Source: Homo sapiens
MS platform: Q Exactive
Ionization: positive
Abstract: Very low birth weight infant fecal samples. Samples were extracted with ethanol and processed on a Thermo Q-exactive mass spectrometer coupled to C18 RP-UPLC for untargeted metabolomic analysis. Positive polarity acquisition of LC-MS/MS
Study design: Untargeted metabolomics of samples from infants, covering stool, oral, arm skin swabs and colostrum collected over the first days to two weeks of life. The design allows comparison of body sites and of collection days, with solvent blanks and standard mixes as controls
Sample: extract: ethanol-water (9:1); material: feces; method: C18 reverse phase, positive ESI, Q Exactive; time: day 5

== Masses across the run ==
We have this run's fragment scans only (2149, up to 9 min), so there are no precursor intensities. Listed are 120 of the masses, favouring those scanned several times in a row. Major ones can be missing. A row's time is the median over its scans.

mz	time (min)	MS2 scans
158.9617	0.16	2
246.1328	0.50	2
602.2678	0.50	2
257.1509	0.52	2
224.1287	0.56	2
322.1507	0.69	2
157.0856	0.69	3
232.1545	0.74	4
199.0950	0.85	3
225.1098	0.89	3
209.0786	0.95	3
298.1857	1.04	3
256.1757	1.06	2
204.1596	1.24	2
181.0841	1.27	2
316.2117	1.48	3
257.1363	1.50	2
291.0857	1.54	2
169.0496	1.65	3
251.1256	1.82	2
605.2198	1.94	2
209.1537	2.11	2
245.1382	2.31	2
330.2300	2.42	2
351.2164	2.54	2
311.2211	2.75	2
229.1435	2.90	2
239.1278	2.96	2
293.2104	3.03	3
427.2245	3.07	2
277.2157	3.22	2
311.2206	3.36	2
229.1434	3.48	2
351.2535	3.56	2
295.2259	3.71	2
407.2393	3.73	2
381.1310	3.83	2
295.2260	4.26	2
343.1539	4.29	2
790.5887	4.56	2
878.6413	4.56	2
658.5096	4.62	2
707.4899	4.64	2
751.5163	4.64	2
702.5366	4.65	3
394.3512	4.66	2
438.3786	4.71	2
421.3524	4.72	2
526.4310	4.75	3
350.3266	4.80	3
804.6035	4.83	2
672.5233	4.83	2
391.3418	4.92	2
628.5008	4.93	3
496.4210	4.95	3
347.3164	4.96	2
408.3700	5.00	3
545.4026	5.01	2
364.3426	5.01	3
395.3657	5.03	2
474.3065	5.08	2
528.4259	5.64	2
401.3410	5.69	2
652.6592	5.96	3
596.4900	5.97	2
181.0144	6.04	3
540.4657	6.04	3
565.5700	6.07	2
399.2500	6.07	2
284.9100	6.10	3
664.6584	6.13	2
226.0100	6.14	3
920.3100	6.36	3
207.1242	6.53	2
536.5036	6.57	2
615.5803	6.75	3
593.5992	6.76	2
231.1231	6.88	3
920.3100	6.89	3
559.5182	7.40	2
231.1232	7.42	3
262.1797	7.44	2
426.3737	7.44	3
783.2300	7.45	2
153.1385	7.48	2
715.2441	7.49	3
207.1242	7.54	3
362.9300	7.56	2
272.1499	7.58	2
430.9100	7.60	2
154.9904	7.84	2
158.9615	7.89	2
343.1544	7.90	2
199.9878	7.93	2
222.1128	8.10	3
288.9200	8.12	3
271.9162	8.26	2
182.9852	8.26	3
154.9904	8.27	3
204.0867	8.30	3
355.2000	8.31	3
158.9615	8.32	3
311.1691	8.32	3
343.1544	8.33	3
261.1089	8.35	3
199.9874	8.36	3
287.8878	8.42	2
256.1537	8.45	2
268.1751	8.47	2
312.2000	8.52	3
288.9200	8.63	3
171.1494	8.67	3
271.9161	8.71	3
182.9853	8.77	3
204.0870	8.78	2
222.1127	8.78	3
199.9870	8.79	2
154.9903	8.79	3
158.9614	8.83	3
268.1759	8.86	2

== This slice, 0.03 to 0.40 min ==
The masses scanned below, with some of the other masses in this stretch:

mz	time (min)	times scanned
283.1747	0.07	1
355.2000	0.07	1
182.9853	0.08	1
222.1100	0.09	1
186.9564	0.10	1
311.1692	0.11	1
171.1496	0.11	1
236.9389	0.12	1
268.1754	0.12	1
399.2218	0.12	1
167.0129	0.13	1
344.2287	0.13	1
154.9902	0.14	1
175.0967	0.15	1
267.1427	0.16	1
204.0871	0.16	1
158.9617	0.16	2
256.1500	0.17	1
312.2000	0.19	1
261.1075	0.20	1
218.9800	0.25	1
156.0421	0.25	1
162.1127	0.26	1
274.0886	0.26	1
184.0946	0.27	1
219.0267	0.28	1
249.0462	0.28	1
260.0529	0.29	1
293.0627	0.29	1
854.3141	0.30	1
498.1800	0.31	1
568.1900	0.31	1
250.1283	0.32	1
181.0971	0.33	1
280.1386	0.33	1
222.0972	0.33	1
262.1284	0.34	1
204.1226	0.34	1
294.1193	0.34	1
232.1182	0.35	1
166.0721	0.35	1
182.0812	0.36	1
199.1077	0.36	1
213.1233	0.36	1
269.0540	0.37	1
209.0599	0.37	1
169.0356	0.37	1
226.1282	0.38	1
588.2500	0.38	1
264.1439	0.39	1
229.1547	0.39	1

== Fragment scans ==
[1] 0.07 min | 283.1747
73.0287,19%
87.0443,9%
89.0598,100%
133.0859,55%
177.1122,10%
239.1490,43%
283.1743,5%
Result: Level 2: Hexaethylene glycol | C12H26O7 | [M+H]+ | OCCOCCOCCOCCOCCOCCO. Class: Organooxygen compounds.
Assigned peaks: 283.1743: C12H27O7+ (precursor); 239.1490: C10H23O6+; 177.1122: C8H17O4+ (*CCOCCOCCOCCO); 133.0859: C6H13O3+ (*CCOCCOCCO); 89.0598: C4H9O2+ (*CCOCCO); 87.0443: C4H7O2+

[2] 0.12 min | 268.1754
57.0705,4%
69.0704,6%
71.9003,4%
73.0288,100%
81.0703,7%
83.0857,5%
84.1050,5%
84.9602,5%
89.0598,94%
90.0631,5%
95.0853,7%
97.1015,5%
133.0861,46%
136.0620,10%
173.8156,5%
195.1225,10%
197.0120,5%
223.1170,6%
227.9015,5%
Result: C11H26NO6+; most likely C11H22O6 as [M+NH4]+. No structure assigned.
Possible structures for C11H22O6 [M+NH4]+ (probability): CCOCCOCCOCCOCCOC=O (in silico), p=10%; 3-[2-[2-[2-(2-hydroxyethoxy)ethoxy]ethoxy]ethoxy]propanal, O=CCCOCCOCCOCCOCCO, p=9%; 2-[2-[2-[2-(oxiran-2-ylmethoxy)ethoxy]ethoxy]ethoxy]ethanol, OCCOCCOCCOCCOCC1CO1, p=4%; other, p=77%
Assigned peaks: 223.1170: C9H19O6+; 195.1225: C8H19O5+; 133.0861: C6H13O3+; 97.1015: C7H13+; 95.0853: C7H11+; 89.0598: C4H9O2+; 83.0857: C6H11+; 81.0703: C6H9+; 73.0288: C3H5O2+; 69.0704: C5H9+; 57.0705: C4H9+

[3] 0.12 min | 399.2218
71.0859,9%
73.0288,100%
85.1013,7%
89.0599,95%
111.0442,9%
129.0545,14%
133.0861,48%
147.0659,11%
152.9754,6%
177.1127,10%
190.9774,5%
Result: C17H35O10+; most likely C17H34O10 as [M+H]+. No structure assigned.
Possible structures for C17H34O10 [M+H]+ (probability): O=COCCOCCOCCOCCOCCOCCOCCOCCO (in silico), p=17%; O=C(O)CCOCCOCCOCCOCCOCCOCCOCCO, p=15%; other, p=68%
Assigned peaks: 177.1127: C8H17O4+; 147.0659: C6H11O4+; 133.0861: C6H13O3+; 129.0545: C6H9O3+; 111.0442: C6H7O2+; 89.0599: C4H9O2+; 85.1013: C6H13+; 73.0288: C3H5O2+; 71.0859: C5H11+

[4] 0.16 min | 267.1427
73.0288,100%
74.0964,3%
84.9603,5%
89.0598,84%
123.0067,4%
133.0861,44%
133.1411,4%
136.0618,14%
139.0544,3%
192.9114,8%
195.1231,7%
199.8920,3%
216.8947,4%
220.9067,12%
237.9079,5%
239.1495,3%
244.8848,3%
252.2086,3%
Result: C11H23O7+; most likely C11H22O7 as [M+H]+. No structure assigned. Class: Carboxylic acids and derivatives.
Possible structures for C11H22O7 [M+H]+ (probability): O=COCCOCCOCCOCCOCCO (in silico), p=22%; other, p=78%
Assigned peaks: 195.1231: C8H19O5+; 133.0861: C6H13O3+; 89.0598: C4H9O2+; 73.0288: C3H5O2+

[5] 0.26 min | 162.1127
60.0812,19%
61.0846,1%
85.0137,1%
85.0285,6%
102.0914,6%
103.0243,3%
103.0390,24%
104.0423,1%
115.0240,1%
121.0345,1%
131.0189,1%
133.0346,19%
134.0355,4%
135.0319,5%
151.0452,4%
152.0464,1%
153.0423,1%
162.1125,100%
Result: Composition C7H16NO3+; not identified further. Class: Organonitrogen compounds.
Assigned peaks: 162.1125: C7H16NO3+ (precursor); 103.0390: C4H7O3+; 102.0914: C5H12NO+; 85.0285: C4H5O2+; 60.0812: C3H10N+

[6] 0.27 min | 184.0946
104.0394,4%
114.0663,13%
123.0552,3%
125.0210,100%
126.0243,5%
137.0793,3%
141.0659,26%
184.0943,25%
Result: [M+Na]+ of C7H15NO3, probably Carnitine, C[N+](C)(C)CC(O)CC(=O)O. A better scan would help confirm this.
Possible structures for C7H16NO3 [M+Na]+ (probability): Carnitine, C[N+](C)(C)CC(O)CC(=O)O, p=72%; other, p=28%
Assigned peaks: 184.0943: C7H15NNaO3+ (precursor); 125.0210: C4H6NaO3+

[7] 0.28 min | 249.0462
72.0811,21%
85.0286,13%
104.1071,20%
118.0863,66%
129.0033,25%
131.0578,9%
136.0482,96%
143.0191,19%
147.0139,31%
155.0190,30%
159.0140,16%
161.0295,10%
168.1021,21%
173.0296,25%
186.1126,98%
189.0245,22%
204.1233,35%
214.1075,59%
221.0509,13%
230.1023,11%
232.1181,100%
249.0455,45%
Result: Mass differences fit CO to 221.0509, C2H4O2 to 189.0245. No confident formula. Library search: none.

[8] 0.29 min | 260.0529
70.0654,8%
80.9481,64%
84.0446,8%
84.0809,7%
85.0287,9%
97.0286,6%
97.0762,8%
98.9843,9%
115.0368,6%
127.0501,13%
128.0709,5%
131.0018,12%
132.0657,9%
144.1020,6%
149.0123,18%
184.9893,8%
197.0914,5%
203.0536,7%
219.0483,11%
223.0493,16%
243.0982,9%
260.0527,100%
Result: Tentative composition C6H15NO8P+. A better scan would help confirm this. Some main peaks are unassigned, so the spectrum may be mixed.

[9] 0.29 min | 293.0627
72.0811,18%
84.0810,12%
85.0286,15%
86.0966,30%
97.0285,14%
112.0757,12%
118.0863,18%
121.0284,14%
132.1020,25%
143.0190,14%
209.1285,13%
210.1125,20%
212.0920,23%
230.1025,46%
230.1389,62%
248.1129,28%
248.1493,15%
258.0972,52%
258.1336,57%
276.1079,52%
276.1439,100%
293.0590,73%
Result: Low-mass fragments fit 118.0863 C5H12NO2+, 86.0966 C5H12N+, 85.0286 C4H5O2+, 84.0810 C5H10N+, 72.0811 C4H10N+. Commonly read as 86.0966 (leucine or isoleucine immonium), though other structures fit. No confident formula. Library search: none.

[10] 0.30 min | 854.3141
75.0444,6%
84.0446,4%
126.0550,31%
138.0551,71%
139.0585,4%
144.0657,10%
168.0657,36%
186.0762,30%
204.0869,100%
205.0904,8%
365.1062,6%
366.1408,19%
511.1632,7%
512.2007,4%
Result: C32H56NO25+; most likely C32H55NO25 as [M+H]+. No structure assigned. Class: Organooxygen compounds.
Possible structures for C32H55NO25 [M+H]+ (probability): CC(=O)NC1C(OC2C(O)C(CO)OC(OC3C(CO)OC(O)C(O)C3O)C2O)OC(CO)C(OC2OC(C)C(O)C(O)C2O)C1OC1OC(CO)C(O)C(O)C1O, p=5%; Glycan LNFP III, CC(=O)NC1C(OC2C(O)C(CO)OC(OC3C(CO)OC(O)C(O)C3O)C2O)OC(CO)C(OC2OC(CO)C(O)C(O)C2O)C1OC1OC(C)C(O)C(O)C1O, p=5%; CC(=O)NC1C(OC2C(CO)OC(OC3C(CO)OC(O)C(O)C3O)C(O)C2O)OC(CO)C(OC2OC(CO)C(O)C(O)C2O)C1OC1OC(C)C(O)C(O)C1O, p=4%; Lacto-N-fucopentaose-2, CC(=O)NC1C(OC2C(O)C(CO)OC(OC(C(O)CO)C(O)C(O)C=O)C2O)OC(CO)C(OC2OC(C)C(O)C(O)C2O)C1OC1OC(CO)C(O)C(O)C1O, p=4%; other, p=82%
Assigned peaks: 511.1632: C20H31O15+; 366.1408: C14H24NO10+; 365.1062: C14H21O11+; 204.0869: C8H14NO5+; 186.0762: C8H12NO4+; 168.0657: C8H10NO3+; 144.0657: C6H10NO3+; 138.0551: C7H8NO2+; 126.0550: C6H8NO2+; 75.0444: C3H7O2+

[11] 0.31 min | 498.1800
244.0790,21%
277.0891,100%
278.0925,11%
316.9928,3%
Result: Tentative composition C19H32NO14+. A better scan would help confirm this.

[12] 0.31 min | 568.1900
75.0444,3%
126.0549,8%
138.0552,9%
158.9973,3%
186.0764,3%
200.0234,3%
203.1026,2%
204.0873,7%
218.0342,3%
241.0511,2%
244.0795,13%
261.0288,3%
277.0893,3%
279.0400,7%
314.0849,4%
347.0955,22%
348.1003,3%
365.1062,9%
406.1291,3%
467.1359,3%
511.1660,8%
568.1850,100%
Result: Low-mass fragments fit 75.0444 C3H7O2+. No confident formula. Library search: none.

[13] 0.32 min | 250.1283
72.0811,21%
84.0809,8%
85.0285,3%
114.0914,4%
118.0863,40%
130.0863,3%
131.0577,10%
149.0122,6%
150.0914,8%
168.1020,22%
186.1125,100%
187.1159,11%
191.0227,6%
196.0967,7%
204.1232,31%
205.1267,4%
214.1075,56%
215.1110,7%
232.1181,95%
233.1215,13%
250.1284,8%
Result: C10H20NO6+; most likely C10H19NO6 as [M+H]+. No structure assigned. Class: Carboxylic acids and derivatives.
Possible structures for C10H19NO6 [M+H]+ (probability): CC(C)C(NCC1(O)OCC(O)C1O)C(=O)O (in silico), p=14%; CC(C)C(NCC(=O)C(O)C(O)CO)C(=O)O, p=13%; O=C(O)CCCCNCC1(O)OCC(O)C1O, p=4%; other, p=69%
Assigned peaks: 250.1284: C10H20NO6+ (precursor); 232.1181: C10H18NO5+; 214.1075: C10H16NO4+; 204.1232: C9H18NO4+; 196.0967: C10H14NO3+; 186.1125: C9H16NO3+; 168.1020: C9H14NO2+; 150.0914: C9H12NO+; 118.0863: C5H12NO2+; 84.0809: C5H10N+; 72.0811: C4H10N+

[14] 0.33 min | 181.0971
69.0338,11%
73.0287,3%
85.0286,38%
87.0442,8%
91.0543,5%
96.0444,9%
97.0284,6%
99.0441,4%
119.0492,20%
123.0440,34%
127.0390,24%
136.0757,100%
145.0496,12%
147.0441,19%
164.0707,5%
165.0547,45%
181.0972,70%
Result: Mass differences fit CH3NO to 136.0757. Low-mass fragments fit 91.0543 C7H7+, 87.0442 C4H7O2+, 85.0286 C4H5O2+. No confident formula. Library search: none.

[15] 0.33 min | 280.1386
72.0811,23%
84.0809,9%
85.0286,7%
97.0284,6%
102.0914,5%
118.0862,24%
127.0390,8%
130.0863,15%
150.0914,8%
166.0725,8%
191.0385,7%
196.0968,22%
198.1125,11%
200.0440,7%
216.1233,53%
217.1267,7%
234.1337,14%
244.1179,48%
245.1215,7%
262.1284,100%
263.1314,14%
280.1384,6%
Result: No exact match. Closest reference: a known compound, CC(C)(C)C(N)C(=O)OCC(=O)C(O)C(O)C(O)CO ([M+H]+ 294.1547), shifted by -14.0157 (-CH2). Ion C11H22NO7+, neutral C11H21NO7. The scaffold is a hypothesis.
Assigned peaks: 280.1384: C11H22NO7+ (precursor); 262.1284: C11H20NO6+; 244.1179: C11H18NO5+; 234.1337: C10H20NO5+; 216.1233: C10H18NO4+; 198.1125: C10H16NO3+; 196.0968: C10H14NO3+; 150.0914: C9H12NO+; 130.0863: C6H12NO2+; 118.0862: C5H12NO2+; 102.0914: C5H12NO+; 97.0284: C5H5O2+; 85.0286: C4H5O2+; 84.0809: C5H10N+; 72.0811: C4H10N+

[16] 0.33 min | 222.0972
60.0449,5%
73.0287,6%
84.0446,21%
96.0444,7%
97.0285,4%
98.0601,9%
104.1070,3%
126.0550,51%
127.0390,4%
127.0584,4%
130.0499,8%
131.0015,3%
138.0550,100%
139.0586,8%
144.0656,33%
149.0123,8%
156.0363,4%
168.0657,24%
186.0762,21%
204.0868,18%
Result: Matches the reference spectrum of N-acetylglucosamine. Formula C8H15NO6, ion [M+H]+, structure CC(=O)NC1C(O)OC(CO)C(O)C1O. Could also be N-Acetyl-D-Mannosamine (CC(O)=NC(C=O)C(O)C(O)C(O)CO). Belongs to Organooxygen compounds.
Assigned peaks: 204.0868: C8H14NO5+; 186.0762: C8H12NO4+; 168.0657: C8H10NO3+; 144.0656: C6H10NO3+; 138.0550: C7H8NO2+; 127.0390: C6H7O3+; 126.0550: C6H8NO2+; 98.0601: C5H8NO+; 97.0285: C5H5O2+; 96.0444: C5H6NO+; 84.0446: C4H6NO+; 60.0449: C2H6NO+

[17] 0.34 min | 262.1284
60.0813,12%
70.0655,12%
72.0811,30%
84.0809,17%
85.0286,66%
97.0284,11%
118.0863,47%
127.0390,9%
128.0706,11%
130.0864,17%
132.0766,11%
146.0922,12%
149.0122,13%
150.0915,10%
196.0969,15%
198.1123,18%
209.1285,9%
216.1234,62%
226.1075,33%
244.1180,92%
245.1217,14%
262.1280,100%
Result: Appears at about the same time as scan 15, and together they fit one molecule, C11H21NO7, as [M+H]+ there and [M+H-H2O]+ here. From this scan alone: [M+H]+ of CAR 4:1;O2, C11H19NO6 (rule-based lipid annotation).
Assigned peaks: 262.1280: C11H20NO6+ (precursor); 244.1180: C11H18NO5+; 226.1075: C11H16NO4+; 216.1234: C10H18NO4+; 198.1123: C10H16NO3+; 196.0969: C10H14NO3+; 150.0915: C9H12NO+; 130.0864: C6H12NO2+; 128.0706: C6H10NO2+; 127.0390: C6H7O3+; 118.0863: C5H12NO2+; 97.0284: C5H5O2+; 85.0286: C4H5O2+; 84.0809: C5H10N+; 72.0811: C4H10N+; 70.0655: C4H8N+; 60.0813: C3H10N+

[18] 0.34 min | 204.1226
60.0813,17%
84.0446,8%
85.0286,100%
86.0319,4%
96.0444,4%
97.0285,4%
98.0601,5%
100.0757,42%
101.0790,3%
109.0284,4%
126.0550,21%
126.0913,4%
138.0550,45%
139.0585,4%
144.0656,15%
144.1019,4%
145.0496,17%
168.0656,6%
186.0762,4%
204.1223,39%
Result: [M]+ of C9H18NO4; a weak lead is Acetylcarnitine, CC(=O)OC(CC(=O)O)C[N+](C)(C)C or something close to it.
Assigned peaks: 204.1223: C9H18NO4+ (precursor); 145.0496: C6H9O4+; 144.0656: C6H10NO3+; 138.0550: C7H8NO2+; 126.0913: C7H12NO+; 126.0550: C6H8NO2+; 100.0757: C5H10NO+; 98.0601: C5H8NO+; 96.0444: C5H6NO+; 85.0286: C4H5O2+; 84.0446: C4H6NO+; 60.0813: C3H10N+

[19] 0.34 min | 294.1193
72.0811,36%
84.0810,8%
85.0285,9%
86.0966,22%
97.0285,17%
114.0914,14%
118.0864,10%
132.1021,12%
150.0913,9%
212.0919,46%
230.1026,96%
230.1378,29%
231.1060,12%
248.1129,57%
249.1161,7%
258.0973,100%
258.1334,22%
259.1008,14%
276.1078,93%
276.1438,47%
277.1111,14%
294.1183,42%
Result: C11H20NO8+; most likely C11H19NO8 as [M+H]+. No structure assigned. Class: Carboxylic acids and derivatives.
Possible structures for C11H19NO8 [M+H]+ (probability): CC(C)C(NC(=O)C1OC(O)C(O)C(O)C1O)C(=O)O (in silico), p=13%; other, p=87%
Assigned peaks: 294.1183: C11H20NO8+ (precursor); 276.1078: C11H18NO7+; 258.0973: C11H16NO6+; 248.1129: C10H18NO6+; 230.1026: C10H16NO5+; 212.0919: C10H14NO4+; 150.0913: C9H12NO+; 132.1021: C6H14NO2+; 118.0864: C5H12NO2+; 114.0914: C6H12NO+; 97.0285: C5H5O2+; 86.0966: C5H12N+; 85.0285: C4H5O2+; 84.0810: C5H10N+; 72.0811: C4H10N+

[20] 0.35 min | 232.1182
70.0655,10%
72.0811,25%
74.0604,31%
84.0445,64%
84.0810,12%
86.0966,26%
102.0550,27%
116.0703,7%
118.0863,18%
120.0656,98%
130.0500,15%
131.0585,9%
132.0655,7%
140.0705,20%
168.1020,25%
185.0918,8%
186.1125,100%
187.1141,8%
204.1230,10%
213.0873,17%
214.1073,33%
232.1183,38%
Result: Composition C10H18NO5+; not identified further. Class: Carboxylic acids and derivatives.
Assigned peaks: 232.1183: C10H18NO5+ (precursor); 214.1073: C10H16NO4+; 204.1230: C9H18NO4+; 186.1125: C9H16NO3+; 168.1020: C9H14NO2+; 140.0705: C7H10NO2+; 132.0655: C5H10NO3+; 130.0500: C5H8NO3+; 120.0656: C4H10NO3+; 118.0863: C5H12NO2+; 116.0703: C5H10NO2+; 102.0550: C4H8NO2+; 86.0966: C5H12N+; 84.0810: C5H10N+; 84.0445: C4H6NO+; 74.0604: C3H8NO+; 72.0811: C4H10N+; 70.0655: C4H8N+

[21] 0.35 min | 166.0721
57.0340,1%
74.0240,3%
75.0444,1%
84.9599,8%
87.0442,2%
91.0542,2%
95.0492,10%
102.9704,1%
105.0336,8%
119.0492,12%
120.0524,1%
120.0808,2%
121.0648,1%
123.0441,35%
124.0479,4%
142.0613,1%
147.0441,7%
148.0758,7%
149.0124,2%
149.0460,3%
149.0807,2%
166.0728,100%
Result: Tentative composition C6H8N5O+. Another ion of the same compound would help confirm this.

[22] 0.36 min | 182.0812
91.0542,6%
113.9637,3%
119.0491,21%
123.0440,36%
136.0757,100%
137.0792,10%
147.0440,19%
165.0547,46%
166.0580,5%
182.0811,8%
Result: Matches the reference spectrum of Tyrosine. Formula C9H11NO3, ion [M+H]+, structure NC(Cc1ccc(O)cc1)C(=O)O. Belongs to Carboxylic acids and derivatives.
Assigned peaks: 182.0811: C9H12NO3+ (precursor); 165.0547: C9H9O3+; 147.0440: C9H7O2+; 136.0757: C8H10NO+; 123.0440: C7H7O2+; 119.0491: C8H7O+; 91.0542: C7H7+

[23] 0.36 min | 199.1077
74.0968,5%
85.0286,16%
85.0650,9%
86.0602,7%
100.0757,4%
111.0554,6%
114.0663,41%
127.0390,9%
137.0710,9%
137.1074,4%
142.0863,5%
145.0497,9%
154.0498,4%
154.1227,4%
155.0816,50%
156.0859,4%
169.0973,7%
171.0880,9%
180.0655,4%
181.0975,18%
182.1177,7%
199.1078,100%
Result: Appears at about the same time as scan 22, and the two masses fit one molecule, C9H11NO3, as [M+H]+ there and [M+NH4]+ here. From this scan alone: Mass differences fit H2O to 181.0975, CH2O to 169.0973. Low-mass fragments fit 137.1074 C8H13N2+, 111.0554 C5H7N2O+, 86.0602 C4H8NO+, 85.0286 C4H5O2+, 74.0968 C4H12N+. No confident formula. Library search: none.

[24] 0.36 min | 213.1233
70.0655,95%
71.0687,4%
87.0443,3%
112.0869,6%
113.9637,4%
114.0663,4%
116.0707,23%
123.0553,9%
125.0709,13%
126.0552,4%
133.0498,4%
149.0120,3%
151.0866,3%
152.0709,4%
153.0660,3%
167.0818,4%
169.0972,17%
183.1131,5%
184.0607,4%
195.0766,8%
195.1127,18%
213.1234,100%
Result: Composition C10H17N2O3+; not identified further. Class: Carboxylic acids and derivatives.
Assigned peaks: 213.1234: C10H17N2O3+ (precursor); 195.1127: C10H15N2O2+; 183.1131: C9H15N2O2+; 169.0972: C8H13N2O2+; 167.0818: C8H11N2O2+; 152.0709: C8H10NO2+; 126.0552: C6H8NO2+; 125.0709: C6H9N2O+; 123.0553: C6H7N2O+; 116.0707: C5H10NO2+; 70.0655: C4H8N+

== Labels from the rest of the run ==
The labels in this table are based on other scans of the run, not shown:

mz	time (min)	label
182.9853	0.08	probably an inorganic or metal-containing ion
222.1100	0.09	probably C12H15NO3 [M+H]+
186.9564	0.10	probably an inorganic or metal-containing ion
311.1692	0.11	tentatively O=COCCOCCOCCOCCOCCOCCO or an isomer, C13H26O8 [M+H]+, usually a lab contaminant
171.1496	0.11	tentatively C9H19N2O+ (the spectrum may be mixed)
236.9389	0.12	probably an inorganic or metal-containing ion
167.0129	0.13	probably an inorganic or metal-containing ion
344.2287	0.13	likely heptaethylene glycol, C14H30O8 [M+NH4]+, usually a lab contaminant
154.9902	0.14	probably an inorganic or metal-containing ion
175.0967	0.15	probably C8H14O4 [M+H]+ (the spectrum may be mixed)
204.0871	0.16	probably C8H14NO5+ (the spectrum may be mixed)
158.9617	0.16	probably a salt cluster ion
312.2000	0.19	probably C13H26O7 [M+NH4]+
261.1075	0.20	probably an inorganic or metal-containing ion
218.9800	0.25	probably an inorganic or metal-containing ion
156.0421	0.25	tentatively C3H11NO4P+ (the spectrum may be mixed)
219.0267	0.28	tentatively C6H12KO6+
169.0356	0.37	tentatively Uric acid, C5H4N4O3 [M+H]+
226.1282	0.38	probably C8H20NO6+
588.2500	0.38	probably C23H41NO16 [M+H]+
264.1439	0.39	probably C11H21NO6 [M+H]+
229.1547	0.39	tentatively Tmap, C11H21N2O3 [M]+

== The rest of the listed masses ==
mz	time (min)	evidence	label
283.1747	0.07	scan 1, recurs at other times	putatively Hexaethylene glycol, C12H26O7 [M+H]+, usually a lab contaminant (perhaps background, or a peak's tail)
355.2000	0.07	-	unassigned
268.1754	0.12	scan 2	probably C11H22O6 [M+NH4]+
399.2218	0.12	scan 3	probably C17H34O10 [M+H]+
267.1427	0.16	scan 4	probably C11H22O7 [M+H]+
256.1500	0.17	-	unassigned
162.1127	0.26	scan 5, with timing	probably [M+H]+ of the molecule that gives 184.0946 (likely Carnitine)
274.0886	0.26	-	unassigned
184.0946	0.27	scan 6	likely Carnitine, C7H15NO3 [M+Na]+
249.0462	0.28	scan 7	unassigned
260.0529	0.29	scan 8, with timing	tentatively C6H15NO8P+ (the spectrum may be mixed), though it may just be [M+K]+ of the molecule that gives 222.0972 (putatively N-acetylglucosamine or an isomer)
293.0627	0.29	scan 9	unassigned
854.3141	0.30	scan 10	probably C32H55NO25 [M+H]+
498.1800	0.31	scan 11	tentatively C19H32NO14+
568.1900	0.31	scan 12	unassigned
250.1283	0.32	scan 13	probably C10H19NO6 [M+H]+
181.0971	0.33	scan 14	unassigned
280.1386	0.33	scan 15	probably C11H21NO7 [M+H]+
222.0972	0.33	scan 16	putatively N-acetylglucosamine or an isomer, C8H15NO6 [M+H]+
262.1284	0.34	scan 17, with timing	CAR 4:1;O2, C11H19NO6 [M+H]+, though it may just be [M+H-H2O]+ of the molecule that gives 280.1386 (C11H21NO7)
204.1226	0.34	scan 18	tentatively Acetylcarnitine or an isomer, C9H18NO4 [M]+
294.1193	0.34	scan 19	probably C11H19NO8 [M+H]+
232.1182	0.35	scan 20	C10H18NO5+
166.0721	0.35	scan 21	tentatively C6H8N5O+
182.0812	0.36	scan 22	putatively Tyrosine, C9H11NO3 [M+H]+
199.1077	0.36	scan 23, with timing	probably [M+NH4]+ of the molecule that gives 182.0812 (putatively Tyrosine)
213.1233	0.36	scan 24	C10H17N2O3+
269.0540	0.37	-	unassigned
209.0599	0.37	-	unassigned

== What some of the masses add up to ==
- At 0.27 min, 2 masses probably come from one molecule, likely Carnitine (C7H15NO3): 184.0946 [M+Na]+ and 162.1127 [M+H]+.
- At 0.36 min, 2 masses probably come from one molecule, putatively Tyrosine (C9H11NO3): 182.0812 [M+H]+ and 199.1077 [M+NH4]+.